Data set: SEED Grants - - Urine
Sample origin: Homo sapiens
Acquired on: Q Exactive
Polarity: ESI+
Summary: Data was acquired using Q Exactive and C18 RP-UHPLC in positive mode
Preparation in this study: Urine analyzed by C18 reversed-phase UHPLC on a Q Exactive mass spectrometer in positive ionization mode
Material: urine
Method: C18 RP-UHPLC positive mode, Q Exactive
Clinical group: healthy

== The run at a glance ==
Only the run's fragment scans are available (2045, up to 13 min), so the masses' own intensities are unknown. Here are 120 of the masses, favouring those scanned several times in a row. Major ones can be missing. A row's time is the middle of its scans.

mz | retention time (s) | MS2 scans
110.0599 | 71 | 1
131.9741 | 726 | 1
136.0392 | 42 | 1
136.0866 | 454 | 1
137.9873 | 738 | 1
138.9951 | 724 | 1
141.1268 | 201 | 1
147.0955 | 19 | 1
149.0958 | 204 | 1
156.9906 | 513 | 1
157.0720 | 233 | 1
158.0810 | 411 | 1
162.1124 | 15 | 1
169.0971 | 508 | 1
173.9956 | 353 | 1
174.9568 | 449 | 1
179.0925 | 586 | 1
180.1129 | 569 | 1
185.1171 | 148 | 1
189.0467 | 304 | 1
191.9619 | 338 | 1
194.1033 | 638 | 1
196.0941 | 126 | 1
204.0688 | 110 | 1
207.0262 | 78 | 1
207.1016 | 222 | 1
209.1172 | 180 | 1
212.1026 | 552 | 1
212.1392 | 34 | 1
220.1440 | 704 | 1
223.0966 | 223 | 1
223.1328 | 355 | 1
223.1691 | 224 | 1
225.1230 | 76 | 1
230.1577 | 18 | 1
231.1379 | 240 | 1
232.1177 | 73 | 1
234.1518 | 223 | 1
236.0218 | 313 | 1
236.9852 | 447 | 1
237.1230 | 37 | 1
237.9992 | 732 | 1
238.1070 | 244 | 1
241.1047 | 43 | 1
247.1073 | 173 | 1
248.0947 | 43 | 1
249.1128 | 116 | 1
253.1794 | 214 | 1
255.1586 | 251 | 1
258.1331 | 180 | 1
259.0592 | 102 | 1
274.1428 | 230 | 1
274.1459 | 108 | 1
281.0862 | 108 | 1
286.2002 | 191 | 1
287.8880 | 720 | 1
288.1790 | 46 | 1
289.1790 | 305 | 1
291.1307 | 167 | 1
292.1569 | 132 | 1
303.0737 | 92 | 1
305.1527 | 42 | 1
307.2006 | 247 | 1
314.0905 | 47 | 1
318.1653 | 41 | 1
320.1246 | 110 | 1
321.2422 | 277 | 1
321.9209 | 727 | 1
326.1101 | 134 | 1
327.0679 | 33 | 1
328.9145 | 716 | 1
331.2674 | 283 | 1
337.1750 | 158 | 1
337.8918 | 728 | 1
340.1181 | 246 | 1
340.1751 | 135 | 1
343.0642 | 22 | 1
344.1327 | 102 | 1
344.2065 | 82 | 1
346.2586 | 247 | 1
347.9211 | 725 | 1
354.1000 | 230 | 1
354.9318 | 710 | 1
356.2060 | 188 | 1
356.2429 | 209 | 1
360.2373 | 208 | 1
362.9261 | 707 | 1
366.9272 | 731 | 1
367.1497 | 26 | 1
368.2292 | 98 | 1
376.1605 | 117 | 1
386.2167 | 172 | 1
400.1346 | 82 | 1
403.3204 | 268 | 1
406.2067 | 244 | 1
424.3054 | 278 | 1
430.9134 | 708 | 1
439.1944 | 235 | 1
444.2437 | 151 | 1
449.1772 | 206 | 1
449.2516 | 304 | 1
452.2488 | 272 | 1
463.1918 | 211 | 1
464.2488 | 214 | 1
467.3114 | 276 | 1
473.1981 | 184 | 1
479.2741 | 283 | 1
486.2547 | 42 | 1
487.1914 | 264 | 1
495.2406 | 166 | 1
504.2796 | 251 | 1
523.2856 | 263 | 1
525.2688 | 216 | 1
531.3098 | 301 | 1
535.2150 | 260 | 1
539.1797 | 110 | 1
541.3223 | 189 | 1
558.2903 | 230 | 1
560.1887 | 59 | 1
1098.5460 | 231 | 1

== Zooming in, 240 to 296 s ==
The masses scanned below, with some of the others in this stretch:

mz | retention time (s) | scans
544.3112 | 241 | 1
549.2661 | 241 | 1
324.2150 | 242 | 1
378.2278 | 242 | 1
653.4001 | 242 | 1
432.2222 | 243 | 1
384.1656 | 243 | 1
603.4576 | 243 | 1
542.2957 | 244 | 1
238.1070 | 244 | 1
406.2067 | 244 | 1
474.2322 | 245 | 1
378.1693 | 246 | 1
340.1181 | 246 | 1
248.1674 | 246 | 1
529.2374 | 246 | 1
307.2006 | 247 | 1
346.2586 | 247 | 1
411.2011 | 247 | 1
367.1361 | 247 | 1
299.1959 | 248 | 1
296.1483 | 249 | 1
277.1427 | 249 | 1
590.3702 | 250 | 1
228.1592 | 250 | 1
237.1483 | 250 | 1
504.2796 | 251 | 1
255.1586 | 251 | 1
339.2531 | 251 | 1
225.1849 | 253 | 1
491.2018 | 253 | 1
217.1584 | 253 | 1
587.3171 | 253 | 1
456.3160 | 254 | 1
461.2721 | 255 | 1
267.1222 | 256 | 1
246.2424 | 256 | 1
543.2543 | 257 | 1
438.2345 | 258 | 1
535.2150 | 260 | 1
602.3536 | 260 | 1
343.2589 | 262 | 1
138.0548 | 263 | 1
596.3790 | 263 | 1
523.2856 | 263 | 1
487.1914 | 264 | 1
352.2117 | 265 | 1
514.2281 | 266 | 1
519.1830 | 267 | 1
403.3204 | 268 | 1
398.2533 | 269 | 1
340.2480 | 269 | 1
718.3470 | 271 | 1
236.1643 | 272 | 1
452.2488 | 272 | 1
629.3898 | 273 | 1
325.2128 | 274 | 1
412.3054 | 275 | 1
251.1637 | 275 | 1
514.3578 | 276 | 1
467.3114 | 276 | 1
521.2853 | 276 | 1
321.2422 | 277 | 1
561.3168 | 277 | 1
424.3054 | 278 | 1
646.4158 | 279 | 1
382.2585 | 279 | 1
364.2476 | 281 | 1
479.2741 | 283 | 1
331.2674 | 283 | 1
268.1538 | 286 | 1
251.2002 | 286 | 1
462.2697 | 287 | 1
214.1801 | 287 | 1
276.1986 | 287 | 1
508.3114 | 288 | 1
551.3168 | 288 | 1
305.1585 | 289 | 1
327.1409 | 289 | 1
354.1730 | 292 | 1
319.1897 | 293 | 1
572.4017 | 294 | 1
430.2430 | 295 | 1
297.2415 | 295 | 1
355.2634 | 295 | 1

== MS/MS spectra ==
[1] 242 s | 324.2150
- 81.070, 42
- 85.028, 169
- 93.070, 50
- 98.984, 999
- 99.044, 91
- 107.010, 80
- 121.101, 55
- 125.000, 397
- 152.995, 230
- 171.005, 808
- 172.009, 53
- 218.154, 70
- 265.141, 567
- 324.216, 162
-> A weak lead: CAR 9:0, C16H31NO4, [M+Na]+. This scan alone may not settle the call. Confidence 0.66.
Fragment ions: 81.070: C6H9+ | 85.028: C4H5O2+ | 93.070: C7H9+ | 99.044: C5H7O2+ | 107.010: C4H4NaO2+ | 121.101: C9H13+ | 218.154: C14H20NO+ | 265.141: C13H22NaO4+ (C3H9N lost) | 324.216: C16H31NNaO4+ precursor

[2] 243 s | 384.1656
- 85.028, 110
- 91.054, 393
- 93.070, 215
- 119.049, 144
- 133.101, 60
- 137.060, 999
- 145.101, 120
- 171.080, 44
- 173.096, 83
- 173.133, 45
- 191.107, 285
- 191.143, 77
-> C18H26NO8+; most likely C18H22O8 as [M+NH4]+. No structure assigned. Confidence 0.93.
Fragment ions: 85.028: C4H5O2+ | 91.054: C7H7+ | 93.070: C7H9+ | 119.049: C8H7O+ | 133.101: C10H13+ | 137.060: C8H9O2+ | 145.101: C11H13+ | 171.080: C12H11O+ | 173.096: C12H13O+ | 173.133: C13H17+ | 191.107: C12H15O2+ (C6H11NO6 lost) | 191.143: C13H19O+ (C5H7NO7 lost)

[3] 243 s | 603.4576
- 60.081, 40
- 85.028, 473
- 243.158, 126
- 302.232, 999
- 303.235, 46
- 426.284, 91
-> Appears at about the same time as scan 1, and the two masses fit one molecule, C16H31NO4, as [M+Na]+ there and [2M+H]+ here. The ion is then C32H63N2O8+.
Fragment ions: 60.081: C3H10N+ | 85.028: C4H5O2+ | 243.158: C13H23O4+ | 302.232: C16H32NO4+

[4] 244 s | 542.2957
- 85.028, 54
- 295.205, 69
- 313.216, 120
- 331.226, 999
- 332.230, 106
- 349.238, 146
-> C27H44NO10+; most likely C27H40O10 as [M+NH4]+. No structure assigned. Confidence 0.94.
Fragment ions: 85.028: C4H5O2+ | 295.205: C21H27O+ | 313.216: C21H29O2+ | 331.226: C21H31O3+ | 349.238: C21H33O4+ (C6H11NO6 lost)
Structure candidates for C27H40O10 [M+NH4]+, most likely first: CC12CC(=O)C3C(CCC4CC(O)CCC43C)C1CCC2C(=O)COC1OC(C(=O)O)C(O)C(O)C1O 0.07 | CC12CC(=O)C3C(CCC4CC(OC5OC(C(=O)O)C(O)C(O)C5O)CCC43C)C1CCC2C(=O)CO 0.06 | not listed 0.87

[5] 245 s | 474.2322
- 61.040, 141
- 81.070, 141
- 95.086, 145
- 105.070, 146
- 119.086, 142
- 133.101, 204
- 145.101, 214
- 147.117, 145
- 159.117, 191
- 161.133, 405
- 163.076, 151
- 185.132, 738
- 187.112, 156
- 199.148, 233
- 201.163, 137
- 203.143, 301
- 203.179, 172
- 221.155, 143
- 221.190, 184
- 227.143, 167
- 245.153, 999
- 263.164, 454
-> C22H36NO10+; most likely C22H32O10 as [M+NH4]+. No structure assigned. Confidence 0.93.
Fragment ions: 81.070: C6H9+ | 95.086: C7H11+ | 105.070: C8H9+ | 119.086: C9H11+ | 133.101: C10H13+ | 145.101: C11H13+ | 147.117: C11H15+ | 159.117: C12H15+ | 161.133: C12H17+ | 163.076: C10H11O2+ | 185.132: C14H17+ | 187.112: C13H15O+ | 199.148: C15H19+ | 201.163: C15H21+ | 203.143: C14H19O+ | 203.179: C15H23+ | 221.190: C15H25O+ | 227.143: C16H19O+ | 245.153: C16H21O2+ | 263.164: C16H23O3+

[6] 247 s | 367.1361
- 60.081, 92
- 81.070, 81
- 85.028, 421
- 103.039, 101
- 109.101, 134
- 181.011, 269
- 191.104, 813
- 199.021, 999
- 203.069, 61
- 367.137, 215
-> C16H24NaO8+; most likely C16H24O8 as [M+Na]+. No structure assigned. Confidence 0.92.
Fragment ions: 81.070: C6H9+ | 85.028: C4H5O2+ | 103.039: C4H7O3+ | 109.101: C8H13+ | 181.011: C6H6NaO5+ (C10H18O3 lost) | 191.104: C10H16NaO2+ (C6H8O6 lost) | 199.021: C6H8NaO6+ (C10H16O2 lost) | 367.137: C16H24NaO8+ precursor

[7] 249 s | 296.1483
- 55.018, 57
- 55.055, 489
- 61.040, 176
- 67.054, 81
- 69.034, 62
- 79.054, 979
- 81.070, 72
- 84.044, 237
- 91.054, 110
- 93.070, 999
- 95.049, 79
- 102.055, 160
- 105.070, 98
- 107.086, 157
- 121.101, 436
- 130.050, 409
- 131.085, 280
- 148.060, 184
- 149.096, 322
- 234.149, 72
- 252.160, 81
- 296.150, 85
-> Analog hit: FA 10:3 amide of glutamine | [M+H]+ | delta +0.9840 | +O -HN. So [M+H]+ of C15H21NO5. The formula is firmer than the structure.
Fragment ions: 55.018: C3H3O+ | 55.055: C4H7+ | 67.054: C5H7+ | 79.054: C6H7+ | 81.070: C6H9+ | 84.044: C4H6NO+ | 91.054: C7H7+ | 93.070: C7H9+ | 95.049: C6H7O+ | 102.055: C4H8NO2+ (C11H14O3 lost) | 105.070: C8H9+ (C7H13NO5 lost) | 107.086: C8H11+ (C7H11NO5 lost) | 121.101: C9H13+ (C6H9NO5 lost) | 130.050: C5H8NO3+ (C10H14O2 lost) | 131.085: C10H11+ (C5H11NO5 lost) | 148.060: C5H10NO4+ (C10H12O lost) | 149.096: C10H13O+ (C5H9NO4 lost) | 252.160: C14H22NO3+ (CO2 lost) | 296.150: C15H22NO5+ precursor

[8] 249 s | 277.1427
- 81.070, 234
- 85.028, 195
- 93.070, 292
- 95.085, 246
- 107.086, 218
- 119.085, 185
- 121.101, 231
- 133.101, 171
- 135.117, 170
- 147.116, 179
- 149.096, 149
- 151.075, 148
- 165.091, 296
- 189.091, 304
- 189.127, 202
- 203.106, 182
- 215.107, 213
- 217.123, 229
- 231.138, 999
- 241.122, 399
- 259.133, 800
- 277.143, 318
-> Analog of 7alpha-Hydroxydehydrocostus lactone (C=C1CCC2(O)C(=C)C(=O)OC2C2C(=C)CCC12); mass difference +30.0106, +CH2O. Likely C16H20O4, observed as [M+H]+. The scaffold is a hypothesis.
Fragment ions: 81.070: C6H9+ (C10H12O4 lost) | 93.070: C7H9+ (C9H12O4 lost) | 95.085: C7H11+ (C9H10O4 lost) | 107.086: C8H11+ (C8H10O4 lost) | 119.085: C9H11+ (C7H10O4 lost) | 121.101: C9H13+ (C7H8O4 lost) | 133.101: C10H13+ (C6H8O4 lost) | 135.117: C10H15+ (C6H6O4 lost) | 147.116: C11H15+ (C5H6O4 lost) | 149.096: C10H13O+ (C6H8O3 lost) | 151.075: C9H11O2+ (C7H10O2 lost) | 165.091: C10H13O2+ (C6H8O2 lost) | 189.091: C12H13O2+ (C4H8O2 lost) | 189.127: C13H17O+ (C3H4O3 lost) | 203.106: C13H15O2+ (C3H6O2 lost) | 217.123: C14H17O2+ (C2H4O2 lost) | 231.138: C15H19O2+ (CH2O2 lost) | 241.122: C16H17O2+ (2 H2O lost) | 259.133: C16H19O3+ (H2O lost) | 277.143: C16H21O4+ precursor

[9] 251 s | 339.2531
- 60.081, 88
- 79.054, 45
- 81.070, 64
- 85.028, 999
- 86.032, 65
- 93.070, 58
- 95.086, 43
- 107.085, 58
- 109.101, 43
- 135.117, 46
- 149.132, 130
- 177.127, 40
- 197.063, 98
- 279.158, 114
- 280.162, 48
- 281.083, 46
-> Ion formula C20H35O4+; adduct and structure open. Confidence 1.00.
Fragment ions: 79.054: C6H7+ | 81.070: C6H9+ | 85.028: C4H5O2+ | 93.070: C7H9+ | 95.086: C7H11+ | 107.085: C8H11+ | 109.101: C8H13+ | 135.117: C10H15+ | 149.132: C11H17+ (C9H18O4 lost) | 177.127: C12H17O+ (C8H18O3 lost)

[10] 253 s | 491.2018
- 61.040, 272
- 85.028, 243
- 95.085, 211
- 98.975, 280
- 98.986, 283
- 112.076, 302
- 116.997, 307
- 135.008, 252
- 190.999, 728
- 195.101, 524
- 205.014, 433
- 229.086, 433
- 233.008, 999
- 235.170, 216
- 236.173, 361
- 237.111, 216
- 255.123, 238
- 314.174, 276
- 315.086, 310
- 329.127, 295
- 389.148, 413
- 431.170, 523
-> Likely calcium adduct ion: CaC18H38NO10Na+. Confidence 0.52.

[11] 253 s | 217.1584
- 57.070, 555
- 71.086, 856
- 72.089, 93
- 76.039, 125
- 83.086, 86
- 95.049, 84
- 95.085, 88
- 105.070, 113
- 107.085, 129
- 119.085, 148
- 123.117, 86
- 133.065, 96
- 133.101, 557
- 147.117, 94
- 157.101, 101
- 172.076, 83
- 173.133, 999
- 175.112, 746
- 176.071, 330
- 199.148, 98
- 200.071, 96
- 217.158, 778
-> Ion formula C15H21O+; adduct and structure open. Confidence 1.00.
Fragment ions: 57.070: C4H9+ (C11H12O lost) | 71.086: C5H11+ (C10H10O lost) | 83.086: C6H11+ (C9H10O lost) | 95.049: C6H7O+ (C9H14 lost) | 95.085: C7H11+ (C8H10O lost) | 105.070: C8H9+ (C7H12O lost) | 107.085: C8H11+ (C7H10O lost) | 119.085: C9H11+ (C6H10O lost) | 123.117: C9H15+ (C6H6O lost) | 133.065: C9H9O+ (C6H12 lost) | 133.101: C10H13+ (C5H8O lost) | 147.117: C11H15+ (C4H6O lost) | 157.101: C12H13+ (C3H8O lost) | 173.133: C13H17+ (C2H4O lost) | 175.112: C12H15O+ (C3H6 lost) | 199.148: C15H19+ (H2O lost) | 217.158: C15H21O+ precursor

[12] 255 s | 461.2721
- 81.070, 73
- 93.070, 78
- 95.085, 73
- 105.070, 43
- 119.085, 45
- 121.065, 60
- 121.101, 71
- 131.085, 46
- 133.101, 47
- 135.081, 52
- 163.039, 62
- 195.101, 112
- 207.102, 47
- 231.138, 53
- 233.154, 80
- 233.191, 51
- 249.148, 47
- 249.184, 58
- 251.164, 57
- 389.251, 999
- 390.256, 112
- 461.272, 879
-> C21H42NaO9+; most likely C21H42O9 as [M+Na]+. No structure assigned. Another ion of the same compound would help confirm this. Confidence 0.92.
Fragment ions: 81.070: C6H9+ | 93.070: C7H9+ | 95.085: C7H11+ | 105.070: C8H9+ | 119.085: C9H11+ | 121.065: C8H9O+ | 121.101: C9H13+ | 131.085: C10H11+ | 133.101: C10H13+ | 135.081: C9H11O+ | 163.039: C9H7O3+ | 195.101: C11H15O3+ | 207.102: C12H15O3+ | 231.138: C15H19O2+ | 233.154: C15H21O2+ | 233.191: C16H25O+ | 249.148: C15H21O3+ | 249.184: C16H25O2+ | 251.164: C15H23O3+ | 389.251: C18H38NaO7+ (C3H4O2 lost) | 461.272: C21H42NaO9+ precursor

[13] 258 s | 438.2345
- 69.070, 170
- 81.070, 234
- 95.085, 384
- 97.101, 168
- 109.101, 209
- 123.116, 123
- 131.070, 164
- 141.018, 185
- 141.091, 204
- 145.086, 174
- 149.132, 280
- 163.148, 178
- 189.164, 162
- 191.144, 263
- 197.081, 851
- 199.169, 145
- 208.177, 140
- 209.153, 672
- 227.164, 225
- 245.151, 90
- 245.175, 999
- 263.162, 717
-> C19H36NO10+; most likely C19H32O10 as [M+NH4]+. No structure assigned. Confidence 0.93.
Fragment ions: 69.070: C5H9+ | 81.070: C6H9+ | 95.085: C7H11+ | 97.101: C7H13+ | 109.101: C8H13+ | 123.116: C9H15+ | 131.070: C6H11O3+ | 141.018: C6H5O4+ | 141.091: C8H13O2+ | 145.086: C7H13O3+ | 149.132: C11H17+ | 163.148: C12H19+ | 189.164: C14H21+ | 191.144: C13H19O+ | 197.081: C10H13O4+ | 199.169: C12H23O2+ | 209.153: C13H21O2+ | 227.164: C13H23O3+ | 245.175: C13H25O4+ (C6H11NO6 lost)

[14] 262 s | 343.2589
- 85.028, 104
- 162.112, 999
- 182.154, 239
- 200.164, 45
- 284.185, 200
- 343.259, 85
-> Tentative composition C18H35N2O4+. Confidence 0.51.
Fragment ions: 85.028: C4H5O2+ | 162.112: C7H16NO3+ (C11H19NO lost) | 182.154: C11H20NO+ (C7H15NO3 lost) | 200.164: C11H22NO2+ (C7H13NO2 lost) | 284.185: C15H26NO4+ (C3H9N lost) | 343.259: C18H35N2O4+ precursor

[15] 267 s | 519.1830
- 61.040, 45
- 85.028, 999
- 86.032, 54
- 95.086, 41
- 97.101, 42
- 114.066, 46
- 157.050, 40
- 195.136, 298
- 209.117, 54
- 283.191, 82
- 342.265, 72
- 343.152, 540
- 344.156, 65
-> C24H32NaO11+; most likely C24H32O11 as [M+Na]+. No structure assigned. Confidence 0.90.
Fragment ions: 85.028: C4H5O2+ | 95.086: C7H11+ | 97.101: C7H13+ | 157.050: C7H9O4+ | 195.136: C10H20NaO2+ | 209.117: C12H17O3+ | 283.191: C16H27O4+ | 343.152: C18H24NaO5+ (C6H8O6 lost)

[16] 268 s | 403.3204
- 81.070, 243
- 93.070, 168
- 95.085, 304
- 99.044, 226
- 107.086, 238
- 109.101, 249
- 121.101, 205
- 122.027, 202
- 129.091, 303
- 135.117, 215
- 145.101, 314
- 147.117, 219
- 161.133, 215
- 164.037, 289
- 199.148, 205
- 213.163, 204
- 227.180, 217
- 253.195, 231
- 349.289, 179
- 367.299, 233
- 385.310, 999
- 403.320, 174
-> Ion formula C26H43O3+; adduct and structure open. Confidence 1.00. Class: Steroids and steroid derivatives.
Fragment ions: 81.070: C6H9+ | 93.070: C7H9+ | 95.085: C7H11+ | 99.044: C5H7O2+ | 107.086: C8H11+ | 109.101: C8H13+ | 121.101: C9H13+ | 129.091: C7H13O2+ | 135.117: C10H15+ | 145.101: C11H13+ | 147.117: C11H15+ | 161.133: C12H17+ | 199.148: C15H19+ | 213.163: C16H21+ (C10H22O3 lost) | 227.180: C17H23+ (C9H20O3 lost) | 349.289: C26H37+ (3 H2O lost) | 367.299: C26H39O+ (2 H2O lost) | 385.310: C26H41O2+ (H2O lost) | 403.320: C26H43O3+ precursor

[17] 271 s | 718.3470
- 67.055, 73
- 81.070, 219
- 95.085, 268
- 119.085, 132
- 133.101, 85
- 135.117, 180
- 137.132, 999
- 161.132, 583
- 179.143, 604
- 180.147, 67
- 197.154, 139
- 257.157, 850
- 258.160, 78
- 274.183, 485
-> Fragments with one fitting formula: 161.132 C12H17+, 137.132 C10H17+, 135.117 C10H15+, 133.101 C10H13+, 119.085 C9H11+, 95.085 C7H11+, 81.070 C6H9+, 67.055 C5H7+.

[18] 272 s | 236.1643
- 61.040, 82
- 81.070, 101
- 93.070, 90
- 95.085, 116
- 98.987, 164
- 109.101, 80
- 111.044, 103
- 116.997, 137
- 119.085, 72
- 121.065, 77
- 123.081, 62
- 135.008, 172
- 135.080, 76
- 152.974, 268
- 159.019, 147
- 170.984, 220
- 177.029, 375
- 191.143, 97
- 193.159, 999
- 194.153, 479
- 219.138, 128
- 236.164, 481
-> Ion formula C14H22NO2+; adduct and structure open. Confidence 0.98.
Fragment ions: 81.070: C6H9+ (C8H13NO2 lost) | 93.070: C7H9+ (C7H13NO2 lost) | 95.085: C7H11+ (C7H11NO2 lost) | 109.101: C8H13+ (C6H9NO2 lost) | 111.044: C6H7O2+ (C8H15N lost) | 119.085: C9H11+ (C5H11NO2 lost) | 121.065: C8H9O+ (C6H13NO lost) | 123.081: C8H11O+ (C6H11NO lost) | 135.080: C9H11O+ (C5H11NO lost) | 191.143: C13H19O+ (CH3NO lost) | 193.159: C13H21O+ (HNCO lost) | 194.153: C12H20NO+ (C2H2O lost) | 219.138: C14H19O2+ (NH3 lost) | 236.164: C14H22NO2+ precursor

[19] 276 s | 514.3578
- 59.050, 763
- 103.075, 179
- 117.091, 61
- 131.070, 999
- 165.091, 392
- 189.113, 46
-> C24H52NO10+; most likely C24H48O10 as [M+NH4]+. No structure assigned. Confidence 0.95.
Fragment ions: 59.050: C3H7O+ | 103.075: C5H11O2+ | 117.091: C6H13O2+ | 131.070: C6H11O3+ | 165.091: C10H13O2+ | 189.113: C9H17O4+
Structure candidates for C24H48O10 [M+NH4]+, most likely first: CC(O)COC(C)COC(C)COC(C)COC(C)COC(C)COC(C)COC(C)C(=O)O (in silico) 0.16 | CC(O)COC(C)COC(C)COC(C)C(=O)OC(C)COC(C)COC(C)COC(C)CO 0.08 | CC(O)COC(C)COC(C)COC(C)COC(C)COC(C)COC(C)COCCC(=O)O 0.04 | not listed 0.72

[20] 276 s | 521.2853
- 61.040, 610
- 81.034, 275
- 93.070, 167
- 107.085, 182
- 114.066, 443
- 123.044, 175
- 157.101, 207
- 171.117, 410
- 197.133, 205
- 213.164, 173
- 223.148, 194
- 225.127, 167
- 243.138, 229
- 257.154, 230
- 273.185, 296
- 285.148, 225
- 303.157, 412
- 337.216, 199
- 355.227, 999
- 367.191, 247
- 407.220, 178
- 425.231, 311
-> Fragments with one fitting formula: 171.117 C13H15+, 157.101 C12H13+, 123.044 C7H7O2+, 114.066 C4H8N3O+, 107.085 C8H11+, 93.070 C7H9+, 81.034 C5H5O+.

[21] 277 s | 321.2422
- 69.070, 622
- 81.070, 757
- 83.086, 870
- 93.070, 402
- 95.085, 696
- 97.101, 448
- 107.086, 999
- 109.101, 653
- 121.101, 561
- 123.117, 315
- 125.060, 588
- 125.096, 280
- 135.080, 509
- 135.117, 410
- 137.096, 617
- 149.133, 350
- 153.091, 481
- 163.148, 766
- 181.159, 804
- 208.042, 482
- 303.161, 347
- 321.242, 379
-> Ion formula C20H33O3+; adduct and structure open. Confidence 1.00.
Fragment ions: 69.070: C5H9+ | 81.070: C6H9+ | 83.086: C6H11+ | 93.070: C7H9+ | 95.085: C7H11+ | 97.101: C7H13+ | 107.086: C8H11+ | 109.101: C8H13+ | 121.101: C9H13+ | 123.117: C9H15+ (C11H18O3 lost) | 125.060: C7H9O2+ (C13H24O lost) | 125.096: C8H13O+ (C12H20O2 lost) | 135.080: C9H11O+ (C11H22O2 lost) | 135.117: C10H15+ (C10H18O3 lost) | 137.096: C9H13O+ (C11H20O2 lost) | 149.133: C11H17+ (C9H16O3 lost) | 153.091: C9H13O2+ (C11H20O lost) | 163.148: C12H19+ (C8H14O3 lost) | 181.159: C12H21O+ (C8H12O2 lost) | 321.242: C20H33O3+ precursor
Structure candidates for C20H32O3 [M+H]+, most likely first: CCC(C)C=C(C)CC(C)CC(C)c1oc(=O)c(C)c(O)c1C 0.12 | not listed 0.88

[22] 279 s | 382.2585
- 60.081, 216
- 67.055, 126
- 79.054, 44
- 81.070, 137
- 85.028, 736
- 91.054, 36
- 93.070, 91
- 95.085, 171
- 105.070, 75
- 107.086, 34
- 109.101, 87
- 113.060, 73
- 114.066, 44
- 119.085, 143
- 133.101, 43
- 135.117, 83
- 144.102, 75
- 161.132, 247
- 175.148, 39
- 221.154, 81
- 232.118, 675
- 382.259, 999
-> CAR 14:3;O, C21H35NO5, [M+H]+; acylcarnitine by its class-specific fragments.
Fragment ions: 60.081: C3H10N+ | 67.055: C5H7+ | 79.054: C6H7+ | 81.070: C6H9+ | 85.028: C4H5O2+ | 91.054: C7H7+ | 93.070: C7H9+ | 95.085: C7H11+ | 105.070: C8H9+ | 107.086: C8H11+ | 109.101: C8H13+ | 113.060: C6H9O2+ | 119.085: C9H11+ | 133.101: C10H13+ | 135.117: C10H15+ | 144.102: C7H14NO2+ | 161.132: C12H17+ | 175.148: C13H19+ | 221.154: C14H21O2+ (C7H15NO3 lost) | 232.118: C10H18NO5+ (C11H18 lost) | 382.259: C21H36NO5+ precursor

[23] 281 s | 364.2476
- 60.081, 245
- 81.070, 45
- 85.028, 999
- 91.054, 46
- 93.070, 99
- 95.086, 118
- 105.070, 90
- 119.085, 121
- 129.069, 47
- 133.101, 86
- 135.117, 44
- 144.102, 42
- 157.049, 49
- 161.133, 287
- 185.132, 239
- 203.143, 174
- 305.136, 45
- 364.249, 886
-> Appears at about the same time as scan 22, and together they fit one molecule, C21H35NO5, as [M+H]+ there and [M+H-H2O]+ here. So this ion is probably C21H34NO4+.
Fragment ions: 60.081: C3H10N+ | 81.070: C6H9+ | 85.028: C4H5O2+ | 91.054: C7H7+ | 93.070: C7H9+ | 95.086: C7H11+ | 105.070: C8H9+ | 119.085: C9H11+ | 129.069: C10H9+ | 133.101: C10H13+ | 135.117: C10H15+ | 144.102: C7H14NO2+ | 157.049: C7H9O4+ | 161.133: C12H17+ | 185.132: C14H17+ (C7H17NO4 lost) | 203.143: C14H19O+ (C7H15NO3 lost) | 364.249: C21H34NO4+ precursor

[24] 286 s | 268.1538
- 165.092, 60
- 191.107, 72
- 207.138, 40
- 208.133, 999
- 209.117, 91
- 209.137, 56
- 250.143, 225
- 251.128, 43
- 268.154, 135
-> Tentative composition C14H22NO4+. Confidence 0.83.
Fragment ions: 165.092: C10H13O2+ (C4H9NO2 lost) | 191.107: C12H15O2+ (C2H7NO2 lost) | 207.138: C13H19O2+ (CH3NO2 lost) | 208.133: C12H18NO2+ (C2H4O2 lost) | 209.117: C12H17O3+ (C2H5NO lost) | 250.143: C14H20NO3+ (H2O lost) | 251.128: C14H19O4+ (NH3 lost) | 268.154: C14H22NO4+ precursor

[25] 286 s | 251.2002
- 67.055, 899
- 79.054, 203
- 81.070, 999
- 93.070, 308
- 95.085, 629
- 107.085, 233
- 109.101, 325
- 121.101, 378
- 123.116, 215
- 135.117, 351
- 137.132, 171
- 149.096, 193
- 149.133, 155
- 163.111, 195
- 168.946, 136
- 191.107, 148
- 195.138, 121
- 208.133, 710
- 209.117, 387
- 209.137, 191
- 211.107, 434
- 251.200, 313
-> Ion formula C16H27O2+; adduct and structure open. Confidence 1.00.
Fragment ions: 67.055: C5H7+ (C11H20O2 lost) | 79.054: C6H7+ (C10H20O2 lost) | 81.070: C6H9+ (C10H18O2 lost) | 93.070: C7H9+ (C9H18O2 lost) | 95.085: C7H11+ (C9H16O2 lost) | 107.085: C8H11+ (C8H16O2 lost) | 109.101: C8H13+ (C8H14O2 lost) | 121.101: C9H13+ (C7H14O2 lost) | 123.116: C9H15+ (C7H12O2 lost) | 135.117: C10H15+ (C6H12O2 lost) | 137.132: C10H17+ (C6H10O2 lost) | 149.096: C10H13O+ (C6H14O lost) | 149.133: C11H17+ (C5H10O2 lost) | 163.111: C11H15O+ (C5H12O lost) | 195.138: C12H19O2+ (C4H8 lost) | 251.200: C16H27O2+ precursor

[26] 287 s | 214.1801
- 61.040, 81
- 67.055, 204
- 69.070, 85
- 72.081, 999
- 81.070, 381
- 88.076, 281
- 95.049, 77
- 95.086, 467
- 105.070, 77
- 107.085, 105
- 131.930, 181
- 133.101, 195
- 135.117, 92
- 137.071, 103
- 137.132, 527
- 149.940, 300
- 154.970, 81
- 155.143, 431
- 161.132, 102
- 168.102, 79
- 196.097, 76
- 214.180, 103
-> Ion formula C12H24NO2+; adduct and structure open. Confidence 0.99.
Fragment ions: 67.055: C5H7+ (C7H17NO2 lost) | 69.070: C5H9+ (C7H15NO2 lost) | 81.070: C6H9+ (C6H15NO2 lost) | 95.049: C6H7O+ | 95.086: C7H11+ (C5H13NO2 lost) | 105.070: C8H9+ | 107.085: C8H11+ | 133.101: C10H13+ | 135.117: C10H15+ | 137.132: C10H17+ (C2H7NO2 lost) | 155.143: C10H19O+ (C2H5NO lost) | 161.132: C12H17+ (2 H2O + NH3 lost) | 214.180: C12H24NO2+ precursor

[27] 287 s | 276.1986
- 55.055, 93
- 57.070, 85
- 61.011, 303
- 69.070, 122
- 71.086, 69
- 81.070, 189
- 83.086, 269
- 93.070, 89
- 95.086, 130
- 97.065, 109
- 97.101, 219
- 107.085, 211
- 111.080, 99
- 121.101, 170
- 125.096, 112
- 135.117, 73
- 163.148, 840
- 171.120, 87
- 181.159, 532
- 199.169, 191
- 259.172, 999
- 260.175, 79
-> C14H30NO2S+ fits the precursor's mass; [M+H]+ of C14H29NO2S. Structure not assigned.
Fragment ions: 55.055: C4H7+ | 57.070: C4H9+ | 61.011: C2H5S+ | 69.070: C5H9+ | 71.086: C5H11+ | 81.070: C6H9+ | 83.086: C6H11+ (C8H19NO2S lost) | 93.070: C7H9+ | 95.086: C7H11+ | 97.065: C6H9O+ | 97.101: C7H13+ (C7H17NO2S lost) | 107.085: C8H11+ | 111.080: C7H11O+ | 121.101: C9H13+ | 125.096: C8H13O+ | 135.117: C10H15+ | 163.148: C12H19+ | 171.120: C10H19S+ (C4H11NO2 lost) | 181.159: C12H21O+ | 199.169: C12H23O2+ (C2H7NS lost) | 259.172: C14H27O2S+ (NH3 lost)

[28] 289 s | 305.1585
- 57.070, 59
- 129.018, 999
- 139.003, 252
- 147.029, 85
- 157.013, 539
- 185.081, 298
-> Tentatively 5-butoxy-3-butoxycarbonyl-3-hydroxy-5-oxopentanoic acid, CCCCOC(=O)CC(O)(CC(=O)O)C(=O)OCCCC or a related isomer (C14H24O7, [M+H]+). Confidence 0.52. Class: Carboxylic acids and derivatives.
Fragment ions: 57.070: C4H9+ | 129.018: C5H5O4+ (C9H20O3 lost) | 147.029: C5H7O5+ (C9H18O2 lost) | 157.013: C6H5O5+ | 185.081: C9H13O4+ (C5H12O3 lost)
Structure candidates for C14H24O7 [M+H]+, most likely first: 5-butoxy-3-butoxycarbonyl-3-hydroxy-5-oxopentanoic acid, CCCCOC(=O)CC(O)(CC(=O)O)C(=O)OCCCC 0.36 | 1,3-Dibutyl citrate, CCCCOC(=O)CC(O)(CC(=O)OCCCC)C(=O)O 0.22 | CCCCOC(=O)CC(O)(CC(=O)OCC)C(=O)OCC 0.03 | not listed 0.39

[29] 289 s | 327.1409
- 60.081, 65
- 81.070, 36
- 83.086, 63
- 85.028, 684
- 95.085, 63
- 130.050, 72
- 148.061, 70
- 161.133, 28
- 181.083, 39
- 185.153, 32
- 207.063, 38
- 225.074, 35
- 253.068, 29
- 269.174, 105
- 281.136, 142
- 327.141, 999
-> Appears at about the same time as scan 28, and together they fit one molecule, C14H24O7, as [M+H]+ there and [M+Na]+ here. So this ion is probably C14H24NaO7+.
Fragment ions: 81.070: C6H9+ | 83.086: C6H11+ | 85.028: C4H5O2+ | 95.085: C7H11+ | 161.133: C12H17+ | 181.083: C8H14NaO3+ (C6H10O4 lost) | 185.153: C11H21O2+ (C3H3NaO5 lost) | 207.063: C9H12NaO4+ (C5H12O3 lost) | 225.074: C9H14NaO5+ (C5H10O2 lost) | 253.068: C10H14NaO6+ (C4H10O lost) | 281.136: C13H22NaO5+ (CH2O2 lost) | 327.141: C14H24NaO7+ precursor
Structure candidates for C14H24O7 [M+Na]+, most likely first: 1,3-Dibutyl citrate, CCCCOC(=O)CC(O)(CC(=O)OCCCC)C(=O)O 0.14 | CC(C)COC(=O)CC(O)(CC(=O)OCC(C)C)C(=O)O 0.04 | not listed 0.82

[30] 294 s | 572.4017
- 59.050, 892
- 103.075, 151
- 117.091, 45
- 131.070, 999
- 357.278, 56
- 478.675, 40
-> C27H58NO11+; most likely C27H54O11 as [M+NH4]+. No structure assigned. Confidence 0.98.
Fragment ions: 59.050: C3H7O+ | 103.075: C5H11O2+ | 117.091: C6H13O2+ | 131.070: C6H11O3+
Structure candidates for C27H54O11 [M+NH4]+, most likely first: CC(O)COC(C)COC(C)COC(C)COC(C)COC(C)COC(C)COC(C)COC(C)C(=O)O (in silico) 0.10 | CC(O)COC(C)COC(C)COC(C)C(=O)OC(C)COC(C)COC(C)COC(C)COC(C)CO 0.08 | CC(O)COC(C)COC(C)COC(C)COC(C)COC(C)COC(C)COC(C)COCCC(=O)O 0.07 | not listed 0.75

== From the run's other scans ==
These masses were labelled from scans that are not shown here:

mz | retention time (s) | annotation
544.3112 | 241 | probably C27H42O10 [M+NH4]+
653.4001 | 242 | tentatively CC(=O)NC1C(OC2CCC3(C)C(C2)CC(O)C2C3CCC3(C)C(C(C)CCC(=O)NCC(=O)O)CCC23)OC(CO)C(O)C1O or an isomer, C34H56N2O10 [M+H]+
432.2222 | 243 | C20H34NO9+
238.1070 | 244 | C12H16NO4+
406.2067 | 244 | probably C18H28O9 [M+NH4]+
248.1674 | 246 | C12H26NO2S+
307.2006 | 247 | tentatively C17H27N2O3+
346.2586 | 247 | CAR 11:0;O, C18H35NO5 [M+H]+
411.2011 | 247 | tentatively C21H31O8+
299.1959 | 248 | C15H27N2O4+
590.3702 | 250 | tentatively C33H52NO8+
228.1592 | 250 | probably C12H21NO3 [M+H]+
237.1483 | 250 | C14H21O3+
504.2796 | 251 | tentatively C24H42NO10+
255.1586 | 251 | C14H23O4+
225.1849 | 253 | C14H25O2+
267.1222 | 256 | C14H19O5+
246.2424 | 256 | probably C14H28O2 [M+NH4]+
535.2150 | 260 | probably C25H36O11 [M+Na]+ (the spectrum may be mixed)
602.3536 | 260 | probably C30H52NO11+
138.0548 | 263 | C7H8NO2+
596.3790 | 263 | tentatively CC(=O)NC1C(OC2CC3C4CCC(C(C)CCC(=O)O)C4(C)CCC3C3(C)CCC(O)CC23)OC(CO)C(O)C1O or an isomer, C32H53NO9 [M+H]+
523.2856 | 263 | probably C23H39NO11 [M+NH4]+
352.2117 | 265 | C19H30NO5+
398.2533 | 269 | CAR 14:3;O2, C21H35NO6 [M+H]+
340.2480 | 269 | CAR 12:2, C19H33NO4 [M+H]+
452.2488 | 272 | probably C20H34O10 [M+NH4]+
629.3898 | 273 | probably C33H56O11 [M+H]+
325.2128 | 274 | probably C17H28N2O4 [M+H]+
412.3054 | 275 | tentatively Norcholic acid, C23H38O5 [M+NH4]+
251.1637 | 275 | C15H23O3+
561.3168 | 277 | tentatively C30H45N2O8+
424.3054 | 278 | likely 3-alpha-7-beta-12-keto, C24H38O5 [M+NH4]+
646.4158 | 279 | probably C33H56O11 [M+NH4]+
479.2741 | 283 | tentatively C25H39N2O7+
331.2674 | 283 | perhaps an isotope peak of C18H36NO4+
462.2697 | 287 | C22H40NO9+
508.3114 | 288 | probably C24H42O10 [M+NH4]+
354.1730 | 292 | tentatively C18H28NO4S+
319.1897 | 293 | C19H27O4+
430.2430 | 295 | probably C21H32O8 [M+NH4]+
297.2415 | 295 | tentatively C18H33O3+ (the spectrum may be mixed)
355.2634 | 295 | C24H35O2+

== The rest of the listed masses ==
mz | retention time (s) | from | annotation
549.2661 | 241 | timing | probably [M+Na]+ of the molecule that gives 544.3112 (C27H42O10)
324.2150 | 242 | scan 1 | tentatively CAR 9:0, C16H31NO4 [M+Na]+
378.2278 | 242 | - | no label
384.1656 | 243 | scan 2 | probably C18H22O8 [M+NH4]+
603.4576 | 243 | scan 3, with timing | probably [2M+H]+ of the molecule that gives 324.2150 (tentatively CAR 9:0)
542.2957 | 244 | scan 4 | probably C27H40O10 [M+NH4]+
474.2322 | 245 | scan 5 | probably C22H32O10 [M+NH4]+
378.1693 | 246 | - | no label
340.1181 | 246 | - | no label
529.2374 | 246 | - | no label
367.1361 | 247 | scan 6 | probably C16H24O8 [M+Na]+
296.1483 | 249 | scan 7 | probably C15H21NO5 [M+H]+
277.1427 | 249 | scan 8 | probably C16H20O4 [M+H]+
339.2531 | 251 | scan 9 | C20H35O4+
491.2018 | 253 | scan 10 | probably a calcium adduct ion
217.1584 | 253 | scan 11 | C15H21O+
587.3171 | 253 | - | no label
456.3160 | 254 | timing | probably [M+NH4]+ of the molecule that gives 461.2721 (C21H42O9)
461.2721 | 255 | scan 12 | probably C21H42O9 [M+Na]+
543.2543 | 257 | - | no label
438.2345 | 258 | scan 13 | probably C19H32O10 [M+NH4]+
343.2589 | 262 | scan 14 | tentatively C18H35N2O4+
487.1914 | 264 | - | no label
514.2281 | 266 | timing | probably [M+NH4]+ of the molecule that gives 519.1830 (C24H32O11)
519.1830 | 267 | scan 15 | probably C24H32O11 [M+Na]+
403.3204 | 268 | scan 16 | C26H43O3+
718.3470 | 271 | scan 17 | no label
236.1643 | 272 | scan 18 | C14H22NO2+
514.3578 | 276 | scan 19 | probably C24H48O10 [M+NH4]+
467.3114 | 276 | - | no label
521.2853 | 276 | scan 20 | no label
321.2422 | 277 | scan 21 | C20H33O3+
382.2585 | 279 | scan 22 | CAR 14:3;O, C21H35NO5 [M+H]+
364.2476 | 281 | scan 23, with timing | probably [M+H-H2O]+ of the molecule that gives 382.2585 (CAR 14:3;O)
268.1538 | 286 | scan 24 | tentatively C14H22NO4+
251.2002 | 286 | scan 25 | C16H27O2+
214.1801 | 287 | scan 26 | C12H24NO2+
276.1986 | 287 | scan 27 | probably C14H29NO2S [M+H]+
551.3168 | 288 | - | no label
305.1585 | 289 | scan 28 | tentatively 5-butoxy-3-butoxycarbonyl-3-hydroxy-5-oxopentanoic acid or an isomer, C14H24O7 [M+H]+
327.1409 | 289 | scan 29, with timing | probably [M+Na]+ of the molecule that gives 305.1585 (C14H24O7)
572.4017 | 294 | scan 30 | probably C27H54O11 [M+NH4]+

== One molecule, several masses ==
- At 241 s, 2 masses probably come from one molecule, C27H42O10: 544.3112 [M+NH4]+ and 549.2661 [M+Na]+.
- At 242 s, 2 masses probably come from one molecule, tentatively CAR 9:0 (C16H31NO4): 324.2150 [M+Na]+ and 603.4576 [2M+H]+.
- At 255 s, 2 masses probably come from one molecule, C21H42O9: 461.2721 [M+Na]+ and 456.3160 [M+NH4]+.
- At 267 s, 2 masses probably come from one molecule, C24H32O11: 519.1830 [M+Na]+ and 514.2281 [M+NH4]+.
- At 279 s, 2 masses probably come from one molecule, CAR 14:3;O (C21H35NO5): 382.2585 [M+H]+ and 364.2476 [M+H-H2O]+.
- At 289 s, 2 masses probably come from one molecule, tentatively 5-butoxy-3-butoxycarbonyl-3-hydroxy-5-oxopentanoic acid or an isomer (C14H24O7): 305.1585 [M+H]+ and 327.1409 [M+Na]+.